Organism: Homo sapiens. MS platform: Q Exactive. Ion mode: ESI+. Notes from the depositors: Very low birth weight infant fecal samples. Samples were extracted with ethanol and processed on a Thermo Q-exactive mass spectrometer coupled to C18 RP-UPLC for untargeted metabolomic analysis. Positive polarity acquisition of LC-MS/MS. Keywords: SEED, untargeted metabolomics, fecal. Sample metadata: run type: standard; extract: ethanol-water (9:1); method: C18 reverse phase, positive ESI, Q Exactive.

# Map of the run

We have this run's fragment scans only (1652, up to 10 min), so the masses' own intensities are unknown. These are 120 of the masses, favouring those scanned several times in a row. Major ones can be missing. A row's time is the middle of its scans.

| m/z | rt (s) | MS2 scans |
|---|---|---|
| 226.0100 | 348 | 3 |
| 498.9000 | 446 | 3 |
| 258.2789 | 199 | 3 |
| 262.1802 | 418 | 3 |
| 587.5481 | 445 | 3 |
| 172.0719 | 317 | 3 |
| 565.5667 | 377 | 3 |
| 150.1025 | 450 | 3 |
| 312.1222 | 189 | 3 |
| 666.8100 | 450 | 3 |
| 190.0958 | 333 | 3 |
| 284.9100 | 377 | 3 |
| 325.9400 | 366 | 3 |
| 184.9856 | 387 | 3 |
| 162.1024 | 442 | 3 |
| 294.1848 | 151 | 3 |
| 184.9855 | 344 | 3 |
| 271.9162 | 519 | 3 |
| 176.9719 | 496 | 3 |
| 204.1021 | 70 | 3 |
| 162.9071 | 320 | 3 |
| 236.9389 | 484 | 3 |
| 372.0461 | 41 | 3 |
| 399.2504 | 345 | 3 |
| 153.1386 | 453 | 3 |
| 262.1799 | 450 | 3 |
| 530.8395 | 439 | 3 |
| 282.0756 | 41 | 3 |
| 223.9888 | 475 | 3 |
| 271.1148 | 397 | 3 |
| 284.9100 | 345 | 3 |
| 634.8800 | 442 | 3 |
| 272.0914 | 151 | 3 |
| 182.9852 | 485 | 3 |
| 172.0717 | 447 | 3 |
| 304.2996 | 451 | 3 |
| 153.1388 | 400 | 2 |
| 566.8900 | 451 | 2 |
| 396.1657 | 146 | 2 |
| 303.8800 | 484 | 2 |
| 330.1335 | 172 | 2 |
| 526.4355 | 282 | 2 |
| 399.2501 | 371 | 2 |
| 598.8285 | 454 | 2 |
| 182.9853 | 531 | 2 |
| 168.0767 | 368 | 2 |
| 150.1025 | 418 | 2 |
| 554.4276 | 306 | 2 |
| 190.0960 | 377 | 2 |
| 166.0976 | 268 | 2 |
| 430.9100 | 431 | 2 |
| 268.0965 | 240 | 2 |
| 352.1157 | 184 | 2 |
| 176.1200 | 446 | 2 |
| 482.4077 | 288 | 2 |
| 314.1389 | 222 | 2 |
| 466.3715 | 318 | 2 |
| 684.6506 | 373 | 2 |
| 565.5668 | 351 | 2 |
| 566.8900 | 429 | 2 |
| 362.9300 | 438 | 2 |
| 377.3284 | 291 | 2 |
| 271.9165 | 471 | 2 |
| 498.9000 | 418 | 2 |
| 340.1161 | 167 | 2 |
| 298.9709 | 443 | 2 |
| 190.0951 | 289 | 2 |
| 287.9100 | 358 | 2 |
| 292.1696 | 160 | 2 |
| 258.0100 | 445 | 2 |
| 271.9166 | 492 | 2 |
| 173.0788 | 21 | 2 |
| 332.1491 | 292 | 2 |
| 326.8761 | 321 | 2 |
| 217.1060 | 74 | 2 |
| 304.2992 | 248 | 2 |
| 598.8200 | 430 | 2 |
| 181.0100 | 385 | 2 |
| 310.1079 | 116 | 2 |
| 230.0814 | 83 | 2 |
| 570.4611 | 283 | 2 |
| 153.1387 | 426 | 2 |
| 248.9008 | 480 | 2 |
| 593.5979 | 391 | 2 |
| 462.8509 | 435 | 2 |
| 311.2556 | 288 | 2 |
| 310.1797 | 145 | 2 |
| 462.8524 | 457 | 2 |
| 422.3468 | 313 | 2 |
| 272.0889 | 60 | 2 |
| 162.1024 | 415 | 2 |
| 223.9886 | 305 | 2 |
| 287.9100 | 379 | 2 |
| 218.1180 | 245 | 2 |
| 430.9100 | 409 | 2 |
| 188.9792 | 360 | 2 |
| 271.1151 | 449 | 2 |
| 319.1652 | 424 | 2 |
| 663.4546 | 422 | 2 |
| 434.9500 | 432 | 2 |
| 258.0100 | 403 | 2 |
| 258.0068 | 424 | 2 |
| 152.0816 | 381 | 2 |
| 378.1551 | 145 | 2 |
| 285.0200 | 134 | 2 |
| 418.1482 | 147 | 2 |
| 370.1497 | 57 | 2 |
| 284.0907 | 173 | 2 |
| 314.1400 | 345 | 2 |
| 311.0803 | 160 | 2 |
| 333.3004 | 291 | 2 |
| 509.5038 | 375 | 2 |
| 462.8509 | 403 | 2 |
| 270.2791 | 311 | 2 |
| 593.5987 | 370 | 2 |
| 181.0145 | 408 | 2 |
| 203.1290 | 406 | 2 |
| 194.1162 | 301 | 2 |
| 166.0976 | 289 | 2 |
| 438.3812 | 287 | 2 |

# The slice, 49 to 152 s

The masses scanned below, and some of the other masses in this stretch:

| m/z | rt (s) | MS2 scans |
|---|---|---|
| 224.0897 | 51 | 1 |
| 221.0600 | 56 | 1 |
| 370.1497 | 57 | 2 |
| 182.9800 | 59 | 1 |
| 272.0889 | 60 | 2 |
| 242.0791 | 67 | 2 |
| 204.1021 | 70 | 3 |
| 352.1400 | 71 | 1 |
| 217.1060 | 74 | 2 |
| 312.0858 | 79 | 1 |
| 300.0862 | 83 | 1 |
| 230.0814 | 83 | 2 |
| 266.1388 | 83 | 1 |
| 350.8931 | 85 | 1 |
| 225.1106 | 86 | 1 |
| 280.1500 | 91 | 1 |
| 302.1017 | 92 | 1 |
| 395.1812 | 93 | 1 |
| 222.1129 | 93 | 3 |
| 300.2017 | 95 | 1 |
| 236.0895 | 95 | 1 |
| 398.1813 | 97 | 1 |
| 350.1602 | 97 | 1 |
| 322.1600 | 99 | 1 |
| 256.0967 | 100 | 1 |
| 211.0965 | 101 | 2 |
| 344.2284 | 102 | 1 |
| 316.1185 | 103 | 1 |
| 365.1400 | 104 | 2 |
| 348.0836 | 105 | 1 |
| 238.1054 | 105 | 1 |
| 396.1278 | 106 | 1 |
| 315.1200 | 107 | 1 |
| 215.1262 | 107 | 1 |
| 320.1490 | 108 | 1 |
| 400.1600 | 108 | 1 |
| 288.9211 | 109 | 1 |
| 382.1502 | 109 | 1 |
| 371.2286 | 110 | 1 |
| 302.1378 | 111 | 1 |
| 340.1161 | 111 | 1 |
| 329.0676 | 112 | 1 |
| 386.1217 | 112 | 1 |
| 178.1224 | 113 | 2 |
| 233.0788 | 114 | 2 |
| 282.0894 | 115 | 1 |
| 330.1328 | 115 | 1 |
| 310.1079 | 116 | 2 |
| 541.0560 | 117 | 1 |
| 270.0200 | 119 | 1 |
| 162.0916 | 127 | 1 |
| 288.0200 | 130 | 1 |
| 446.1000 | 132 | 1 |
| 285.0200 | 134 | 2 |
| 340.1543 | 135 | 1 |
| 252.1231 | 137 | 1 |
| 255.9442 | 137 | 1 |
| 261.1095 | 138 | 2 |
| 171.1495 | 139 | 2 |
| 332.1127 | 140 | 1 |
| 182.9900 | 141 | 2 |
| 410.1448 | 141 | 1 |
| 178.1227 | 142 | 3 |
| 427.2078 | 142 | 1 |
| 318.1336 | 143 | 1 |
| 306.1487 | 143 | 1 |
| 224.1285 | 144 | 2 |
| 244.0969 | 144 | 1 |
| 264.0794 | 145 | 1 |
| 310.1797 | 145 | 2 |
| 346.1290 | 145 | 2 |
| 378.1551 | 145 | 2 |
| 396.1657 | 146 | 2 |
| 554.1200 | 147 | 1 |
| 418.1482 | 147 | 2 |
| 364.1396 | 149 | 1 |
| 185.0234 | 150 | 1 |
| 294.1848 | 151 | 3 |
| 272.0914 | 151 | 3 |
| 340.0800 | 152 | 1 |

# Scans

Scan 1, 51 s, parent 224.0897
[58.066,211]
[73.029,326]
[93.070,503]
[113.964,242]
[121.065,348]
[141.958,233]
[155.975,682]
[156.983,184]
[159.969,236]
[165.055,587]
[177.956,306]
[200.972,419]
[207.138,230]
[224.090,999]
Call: Best ion formula, uncertain: C9H15NNaO4+. This ion alone may not settle the call.
Fragment ions:
- 58.066 C3H8N+
- 73.029 C3H5O2+
- 93.070 C7H9+
- 121.065 C8H9O+
- 165.055 C9H9O3+
- 224.090 C9H15NNaO4+ (precursor)

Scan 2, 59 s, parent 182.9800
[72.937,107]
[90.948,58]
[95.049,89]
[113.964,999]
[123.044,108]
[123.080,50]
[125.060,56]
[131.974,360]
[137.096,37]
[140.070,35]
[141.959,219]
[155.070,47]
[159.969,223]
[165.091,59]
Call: Reads as iron adduct ion (FeC6H9NS+).

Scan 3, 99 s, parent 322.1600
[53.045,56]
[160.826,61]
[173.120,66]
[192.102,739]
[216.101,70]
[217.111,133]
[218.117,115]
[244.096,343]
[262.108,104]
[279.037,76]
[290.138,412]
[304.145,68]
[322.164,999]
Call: Formula: undetermined. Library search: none.

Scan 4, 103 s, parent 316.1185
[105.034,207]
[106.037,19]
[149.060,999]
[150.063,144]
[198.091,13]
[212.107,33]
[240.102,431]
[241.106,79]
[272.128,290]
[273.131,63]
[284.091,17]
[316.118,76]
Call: Ion C17H18NO5+, likely [M+H]+ of C17H17NO5; structure open.
Fragment ions:
- 105.034 C7H5O+
- 149.060 C9H9O2+
- 240.102 C15H14NO2+ loss of C2H4O3
- 272.128 C16H18NO3+ loss of CO2
- 316.118 C17H18NO5+ (precursor)

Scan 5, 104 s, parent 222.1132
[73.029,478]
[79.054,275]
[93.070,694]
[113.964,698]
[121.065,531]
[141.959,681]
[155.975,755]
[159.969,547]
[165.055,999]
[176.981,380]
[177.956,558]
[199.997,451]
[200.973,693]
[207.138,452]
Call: Best ion formula, uncertain: C12H16NO3+. A better scan would help confirm this. Much of the strong signal is not assigned to this ion.

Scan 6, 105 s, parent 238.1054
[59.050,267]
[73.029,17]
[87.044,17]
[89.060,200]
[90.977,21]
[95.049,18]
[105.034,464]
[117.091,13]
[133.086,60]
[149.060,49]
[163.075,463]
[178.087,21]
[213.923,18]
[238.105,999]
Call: Low-mass fragments fit 89.060 C4H9O2+, 59.050 C3H7O+. Commonly read as 89.060 (polyethylene glycol unit), though other structures fit. Formula: undetermined. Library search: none.

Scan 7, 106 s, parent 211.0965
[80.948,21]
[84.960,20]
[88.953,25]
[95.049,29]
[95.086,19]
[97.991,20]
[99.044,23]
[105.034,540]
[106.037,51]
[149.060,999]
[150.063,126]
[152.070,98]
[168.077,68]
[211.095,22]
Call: [M+H]+ of C11H14O4; a weak lead is 2-(2-Hydroxyethoxy)ethyl benzoate, O=C(OCCOCCO)c1ccccc1 or something close to it.
Candidates for C11H14O4 [M+H]+, with the chance of each:
- 2-(2-Hydroxyethoxy)ethyl benzoate, O=C(OCCOCCO)c1ccccc1 0.44
- not listed 0.56
Fragment ions:
- 105.034 C7H5O+
- 149.060 C9H9O2+ loss of C2H6O2
- 211.095 C11H15O4+ (precursor)

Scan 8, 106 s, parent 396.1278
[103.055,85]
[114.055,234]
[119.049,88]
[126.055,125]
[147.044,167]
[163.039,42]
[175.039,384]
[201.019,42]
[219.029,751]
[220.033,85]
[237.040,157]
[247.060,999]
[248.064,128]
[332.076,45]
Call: Low-mass fragments fit 114.055 C5H8NO2+, 103.055 C8H7+. Formula: undetermined. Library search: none.

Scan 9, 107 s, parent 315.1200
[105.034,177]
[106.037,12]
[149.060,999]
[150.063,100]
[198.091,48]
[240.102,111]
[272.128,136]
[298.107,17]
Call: Best ion formula, uncertain: C16H20NaO5+. This ion alone may not settle the call.
Fragment ions:
- 105.034 C7H5O+
- 149.060 C9H9O2+

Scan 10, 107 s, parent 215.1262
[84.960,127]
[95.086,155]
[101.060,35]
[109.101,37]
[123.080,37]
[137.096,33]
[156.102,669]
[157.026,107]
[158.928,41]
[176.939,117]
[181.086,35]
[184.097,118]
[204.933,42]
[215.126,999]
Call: Low-mass fragments fit 109.101 C8H13+, 95.086 C7H11+. Formula: undetermined. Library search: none.

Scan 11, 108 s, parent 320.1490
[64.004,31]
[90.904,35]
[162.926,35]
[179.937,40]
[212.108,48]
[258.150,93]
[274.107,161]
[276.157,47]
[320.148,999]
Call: Ion C17H22NO5+, likely [M+H]+ of C17H21NO5; structure open. A better scan would help confirm this.
Fragment ions:
- 212.108 C14H14NO+
- 258.150 C16H20NO2+ loss of CH2O3
- 274.107 C15H16NO4+ loss of C2H6O
- 320.148 C17H22NO5+ (precursor)

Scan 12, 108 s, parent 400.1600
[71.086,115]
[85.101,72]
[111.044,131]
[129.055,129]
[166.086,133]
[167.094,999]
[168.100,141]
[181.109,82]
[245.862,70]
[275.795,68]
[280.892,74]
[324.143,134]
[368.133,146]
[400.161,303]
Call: Best ion formula, uncertain: C18H26NO9+.
Fragment ions:
- 71.086 C5H11+
- 85.101 C6H13+
- 111.044 C6H7O2+
- 129.055 C6H9O3+
- 166.086 C9H12NO2+
- 167.094 C9H13NO2+•
- 324.143 C16H22NO6+ loss of C2H4O3
- 368.133 C17H22NO8+ loss of CH4O
- 400.161 C18H26NO9+ (precursor)

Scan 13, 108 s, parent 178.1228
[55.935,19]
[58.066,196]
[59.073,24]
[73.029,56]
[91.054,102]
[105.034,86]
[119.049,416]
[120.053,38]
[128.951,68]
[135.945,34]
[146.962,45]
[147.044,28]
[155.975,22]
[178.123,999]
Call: Ion C11H16NO+, likely [M]+ of C11H16NO; structure open.
Candidates for C11H16NO [M]+, with the chance of each:
- trimethyl(phenacyl)azanium, C[N+](C)(C)CC(=O)c1ccccc1 0.53
- not listed 0.47
Fragment ions:
- 58.066 C3H8N+
- 91.054 C7H7+ loss of C4H9NO
- 105.034 C7H5O+ loss of C4H11N
- 119.049 C8H7O+ loss of C3H9N
- 178.123 C11H16NO+ (precursor)

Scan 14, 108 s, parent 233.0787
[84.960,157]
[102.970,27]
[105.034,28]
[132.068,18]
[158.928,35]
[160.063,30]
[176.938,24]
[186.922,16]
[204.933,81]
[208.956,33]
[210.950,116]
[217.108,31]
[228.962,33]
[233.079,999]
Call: Composition C11H14NaO4+; not identified further. This ion alone may not settle the call.

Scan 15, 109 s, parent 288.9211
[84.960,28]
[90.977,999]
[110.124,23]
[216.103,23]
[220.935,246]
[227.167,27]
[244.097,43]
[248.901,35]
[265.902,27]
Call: Reads as inorganic or metal-containing ion.

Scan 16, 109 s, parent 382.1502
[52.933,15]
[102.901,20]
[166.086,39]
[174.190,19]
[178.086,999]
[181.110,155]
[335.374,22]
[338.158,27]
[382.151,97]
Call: Best ion formula, uncertain: C18H24NO8+. This ion alone may not settle the call.
Fragment ions:
- 178.086 C10H12NO2+
- 181.110 C10H15NO2+•
- 382.151 C18H24NO8+ (precursor)

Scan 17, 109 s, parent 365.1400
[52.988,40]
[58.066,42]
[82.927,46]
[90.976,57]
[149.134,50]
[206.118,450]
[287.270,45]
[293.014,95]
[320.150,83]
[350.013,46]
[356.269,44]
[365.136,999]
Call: Low-mass fragments fit 149.134 C11H17+, 58.066 C3H8N+. Formula: undetermined. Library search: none.

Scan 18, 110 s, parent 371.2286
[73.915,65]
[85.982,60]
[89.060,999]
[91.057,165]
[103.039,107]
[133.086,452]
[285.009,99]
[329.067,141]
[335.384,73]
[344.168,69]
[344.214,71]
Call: Likely Octaethylene glycol, OCCOCCOCCOCCOCCOCCOCCOCCO (C16H34O9, [M+H]+). A better scan would help confirm this.
Candidates for C16H34O9 [M+H]+, with the chance of each:
- Octaethylene glycol, OCCOCCOCCOCCOCCOCCOCCOCCO 0.82
- not listed 0.18
Fragment ions:
- 89.060 C4H9O2+
- 103.039 C4H7O3+
- 133.086 C6H13O3+

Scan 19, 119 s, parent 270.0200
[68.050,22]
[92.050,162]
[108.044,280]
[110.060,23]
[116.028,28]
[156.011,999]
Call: Candidate ion formulas, none certain: C12H9NNaO3S+ 0.11. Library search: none.

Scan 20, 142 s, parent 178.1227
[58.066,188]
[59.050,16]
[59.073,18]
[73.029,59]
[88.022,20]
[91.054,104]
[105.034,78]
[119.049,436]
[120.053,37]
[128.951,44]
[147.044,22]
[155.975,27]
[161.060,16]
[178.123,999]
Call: Ion C11H16NO+, likely [M]+ of C11H16NO; structure open.
Candidates for C11H16NO [M]+, with the chance of each:
- trimethyl(phenacyl)azanium, C[N+](C)(C)CC(=O)c1ccccc1 0.52
- not listed 0.48
Fragment ions:
- 58.066 C3H8N+
- 91.054 C7H7+ loss of C4H9NO
- 105.034 C7H5O+ loss of C4H11N
- 119.049 C8H7O+ loss of C3H9N
- 178.123 C11H16NO+ (precursor)

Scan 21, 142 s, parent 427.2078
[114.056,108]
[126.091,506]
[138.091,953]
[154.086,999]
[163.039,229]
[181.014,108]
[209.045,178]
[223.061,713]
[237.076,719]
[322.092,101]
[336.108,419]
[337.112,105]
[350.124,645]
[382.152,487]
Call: Mass differences fit C2H7N to 382.152. Low-mass fragments fit 114.056 C5H8NO2+. Formula: undetermined. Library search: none.

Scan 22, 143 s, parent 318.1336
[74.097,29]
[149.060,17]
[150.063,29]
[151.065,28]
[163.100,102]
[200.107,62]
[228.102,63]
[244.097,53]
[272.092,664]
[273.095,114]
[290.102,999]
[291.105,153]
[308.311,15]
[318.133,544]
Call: Ion C17H20NO5+, likely [M+H]+ of C17H19NO5; structure open.
Fragment ions:
- 163.100 C10H13NO+•
- 200.107 C13H14NO+
- 228.102 C14H14NO2+ loss of C3H6O3
- 244.097 C14H14NO3+ loss of C3H6O2
- 272.092 C15H14NO4+ loss of C2H6O
- 290.102 C15H16NO5+ loss of C2H4
- 318.133 C17H20NO5+ (precursor)

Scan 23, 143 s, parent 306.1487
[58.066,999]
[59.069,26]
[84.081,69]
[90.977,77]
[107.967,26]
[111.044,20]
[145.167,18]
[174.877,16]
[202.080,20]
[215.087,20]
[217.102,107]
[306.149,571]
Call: Best ion formula, uncertain: C20H20NO2+.
Fragment ions:
- 58.066 C3H8N+
- 84.081 C5H10N+
- 217.102 C17H13+ loss of C3H7NO2
- 306.149 C20H20NO2+ (precursor)

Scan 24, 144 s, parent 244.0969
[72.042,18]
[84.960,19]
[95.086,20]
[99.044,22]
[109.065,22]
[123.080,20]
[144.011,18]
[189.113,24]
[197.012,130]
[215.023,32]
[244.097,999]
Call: Best ion formula, uncertain: C14H14NO3+. This ion alone may not settle the call.

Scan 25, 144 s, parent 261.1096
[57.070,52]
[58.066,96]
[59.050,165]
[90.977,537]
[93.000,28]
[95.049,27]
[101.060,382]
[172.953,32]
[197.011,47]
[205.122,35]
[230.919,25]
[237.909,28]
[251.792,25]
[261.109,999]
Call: Composition C13H18NaO4+; not identified further. This ion alone may not settle the call.

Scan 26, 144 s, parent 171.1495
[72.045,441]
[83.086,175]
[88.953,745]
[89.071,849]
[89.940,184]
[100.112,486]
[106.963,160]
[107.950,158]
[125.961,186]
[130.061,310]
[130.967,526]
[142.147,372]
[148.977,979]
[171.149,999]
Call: Ion C9H19N2O+, likely [M+H]+ of C9H18N2O; structure open. Much of the strong signal is not assigned to this ion.

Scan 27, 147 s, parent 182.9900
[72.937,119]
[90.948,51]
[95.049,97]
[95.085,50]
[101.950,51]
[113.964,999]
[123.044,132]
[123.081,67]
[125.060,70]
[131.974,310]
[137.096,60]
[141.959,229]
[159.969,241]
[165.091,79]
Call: Reads as inorganic or metal-containing ion. A better scan would help confirm this.

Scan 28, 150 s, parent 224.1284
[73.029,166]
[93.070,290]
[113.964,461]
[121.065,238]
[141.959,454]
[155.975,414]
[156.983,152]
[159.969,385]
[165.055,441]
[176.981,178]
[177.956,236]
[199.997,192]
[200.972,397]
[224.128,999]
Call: Best ion formula, uncertain: C12H18NO3+. Much of the strong signal is not assigned to this ion.

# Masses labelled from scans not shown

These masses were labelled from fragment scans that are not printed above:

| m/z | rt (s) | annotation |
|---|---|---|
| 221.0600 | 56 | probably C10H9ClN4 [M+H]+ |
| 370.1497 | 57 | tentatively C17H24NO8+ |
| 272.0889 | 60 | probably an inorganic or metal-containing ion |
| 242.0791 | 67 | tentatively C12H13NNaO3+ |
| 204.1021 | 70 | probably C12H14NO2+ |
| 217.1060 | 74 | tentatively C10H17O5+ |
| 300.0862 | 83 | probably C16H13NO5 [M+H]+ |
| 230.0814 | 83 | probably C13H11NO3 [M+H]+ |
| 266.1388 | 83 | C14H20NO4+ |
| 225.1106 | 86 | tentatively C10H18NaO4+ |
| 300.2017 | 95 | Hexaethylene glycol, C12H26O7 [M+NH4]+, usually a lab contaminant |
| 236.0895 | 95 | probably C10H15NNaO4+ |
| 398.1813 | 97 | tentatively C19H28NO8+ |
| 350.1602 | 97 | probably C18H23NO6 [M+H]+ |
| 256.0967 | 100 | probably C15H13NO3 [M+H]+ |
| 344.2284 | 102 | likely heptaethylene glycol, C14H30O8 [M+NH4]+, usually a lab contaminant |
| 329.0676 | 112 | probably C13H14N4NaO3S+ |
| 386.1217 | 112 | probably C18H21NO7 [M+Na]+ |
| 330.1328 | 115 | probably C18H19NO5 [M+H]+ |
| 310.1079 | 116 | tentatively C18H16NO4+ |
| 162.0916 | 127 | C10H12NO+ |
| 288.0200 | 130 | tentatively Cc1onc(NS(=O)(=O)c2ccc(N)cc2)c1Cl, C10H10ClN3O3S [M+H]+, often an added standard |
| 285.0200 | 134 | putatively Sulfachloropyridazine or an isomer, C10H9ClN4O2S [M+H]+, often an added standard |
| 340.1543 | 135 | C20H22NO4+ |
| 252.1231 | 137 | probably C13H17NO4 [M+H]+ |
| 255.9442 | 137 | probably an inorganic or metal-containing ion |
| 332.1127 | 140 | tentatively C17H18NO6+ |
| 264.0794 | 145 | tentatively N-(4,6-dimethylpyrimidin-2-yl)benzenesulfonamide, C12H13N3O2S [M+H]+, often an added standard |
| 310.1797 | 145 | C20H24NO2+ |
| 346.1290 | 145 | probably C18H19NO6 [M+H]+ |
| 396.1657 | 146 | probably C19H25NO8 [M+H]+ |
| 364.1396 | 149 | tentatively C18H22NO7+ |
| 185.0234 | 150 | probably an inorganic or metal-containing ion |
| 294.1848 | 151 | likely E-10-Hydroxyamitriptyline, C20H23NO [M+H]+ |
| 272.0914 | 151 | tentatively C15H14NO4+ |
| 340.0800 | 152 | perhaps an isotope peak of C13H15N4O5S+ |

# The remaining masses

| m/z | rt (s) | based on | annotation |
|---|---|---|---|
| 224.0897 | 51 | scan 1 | tentatively C9H15NNaO4+ |
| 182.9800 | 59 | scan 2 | probably an iron adduct ion |
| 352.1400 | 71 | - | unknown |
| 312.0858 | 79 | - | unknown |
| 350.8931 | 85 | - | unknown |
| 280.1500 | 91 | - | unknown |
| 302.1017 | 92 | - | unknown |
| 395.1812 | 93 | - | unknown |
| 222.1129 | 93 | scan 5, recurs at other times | tentatively C12H16NO3+ (the spectrum may be mixed) (perhaps background, or a peak's tail) |
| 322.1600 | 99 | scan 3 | unknown |
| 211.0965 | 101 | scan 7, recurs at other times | tentatively 2-(2-Hydroxyethoxy)ethyl benzoate or an isomer, C11H14O4 [M+H]+, usually a lab contaminant (perhaps background, or a peak's tail) |
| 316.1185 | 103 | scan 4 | probably C17H17NO5 [M+H]+ |
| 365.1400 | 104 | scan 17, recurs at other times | unknown (perhaps background, or a peak's tail) |
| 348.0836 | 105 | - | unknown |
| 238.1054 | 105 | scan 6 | unknown |
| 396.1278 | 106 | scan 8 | unknown |
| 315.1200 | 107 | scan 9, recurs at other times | tentatively C16H20NaO5+ (perhaps background, or a peak's tail) |
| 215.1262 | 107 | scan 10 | unknown |
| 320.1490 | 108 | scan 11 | probably C17H21NO5 [M+H]+ |
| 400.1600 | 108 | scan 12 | tentatively C18H26NO9+ |
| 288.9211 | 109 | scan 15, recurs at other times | probably an inorganic or metal-containing ion (perhaps background, or a peak's tail) |
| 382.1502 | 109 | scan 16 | tentatively C18H24NO8+ |
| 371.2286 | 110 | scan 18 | likely Octaethylene glycol, C16H34O9 [M+H]+, usually a lab contaminant |
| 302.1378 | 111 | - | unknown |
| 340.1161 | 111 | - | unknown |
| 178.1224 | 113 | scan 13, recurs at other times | probably C11H16NO [M]+ (perhaps background, or a peak's tail) |
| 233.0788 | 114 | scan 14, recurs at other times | probably C11H14NaO4+ (perhaps background, or a peak's tail) |
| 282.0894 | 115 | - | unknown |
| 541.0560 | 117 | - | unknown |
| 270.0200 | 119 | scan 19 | unknown |
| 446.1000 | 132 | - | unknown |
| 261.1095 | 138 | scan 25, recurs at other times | probably C13H18NaO4+ (perhaps background, or a peak's tail) |
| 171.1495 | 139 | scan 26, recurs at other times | probably C9H18N2O [M+H]+ (the spectrum may be mixed) (perhaps background, or a peak's tail) |
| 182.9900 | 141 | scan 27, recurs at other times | probably an inorganic or metal-containing ion (perhaps background, or a peak's tail) |
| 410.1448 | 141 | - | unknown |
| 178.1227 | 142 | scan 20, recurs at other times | probably C11H16NO [M]+ (perhaps background, or a peak's tail) |
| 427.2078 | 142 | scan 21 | unknown |
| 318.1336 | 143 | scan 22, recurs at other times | probably C17H19NO5 [M+H]+ (perhaps background, or a peak's tail) |
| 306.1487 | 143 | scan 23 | tentatively C20H20NO2+ |
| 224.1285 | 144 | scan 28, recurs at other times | tentatively C12H18NO3+ (the spectrum may be mixed) (perhaps background, or a peak's tail) |
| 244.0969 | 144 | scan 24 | tentatively C14H14NO3+ |
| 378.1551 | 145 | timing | probably [M+H-H2O]+ of the molecule that gives 396.1657 (C19H25NO8) |
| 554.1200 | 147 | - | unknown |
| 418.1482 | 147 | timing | probably [M+Na]+ of the molecule that gives 396.1657 (C19H25NO8) |

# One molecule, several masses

- At 146 s, 3 masses probably come from one molecule, C19H25NO8: 396.1657 [M+H]+, 418.1482 [M+Na]+ and 378.1551 [M+H-H2O]+.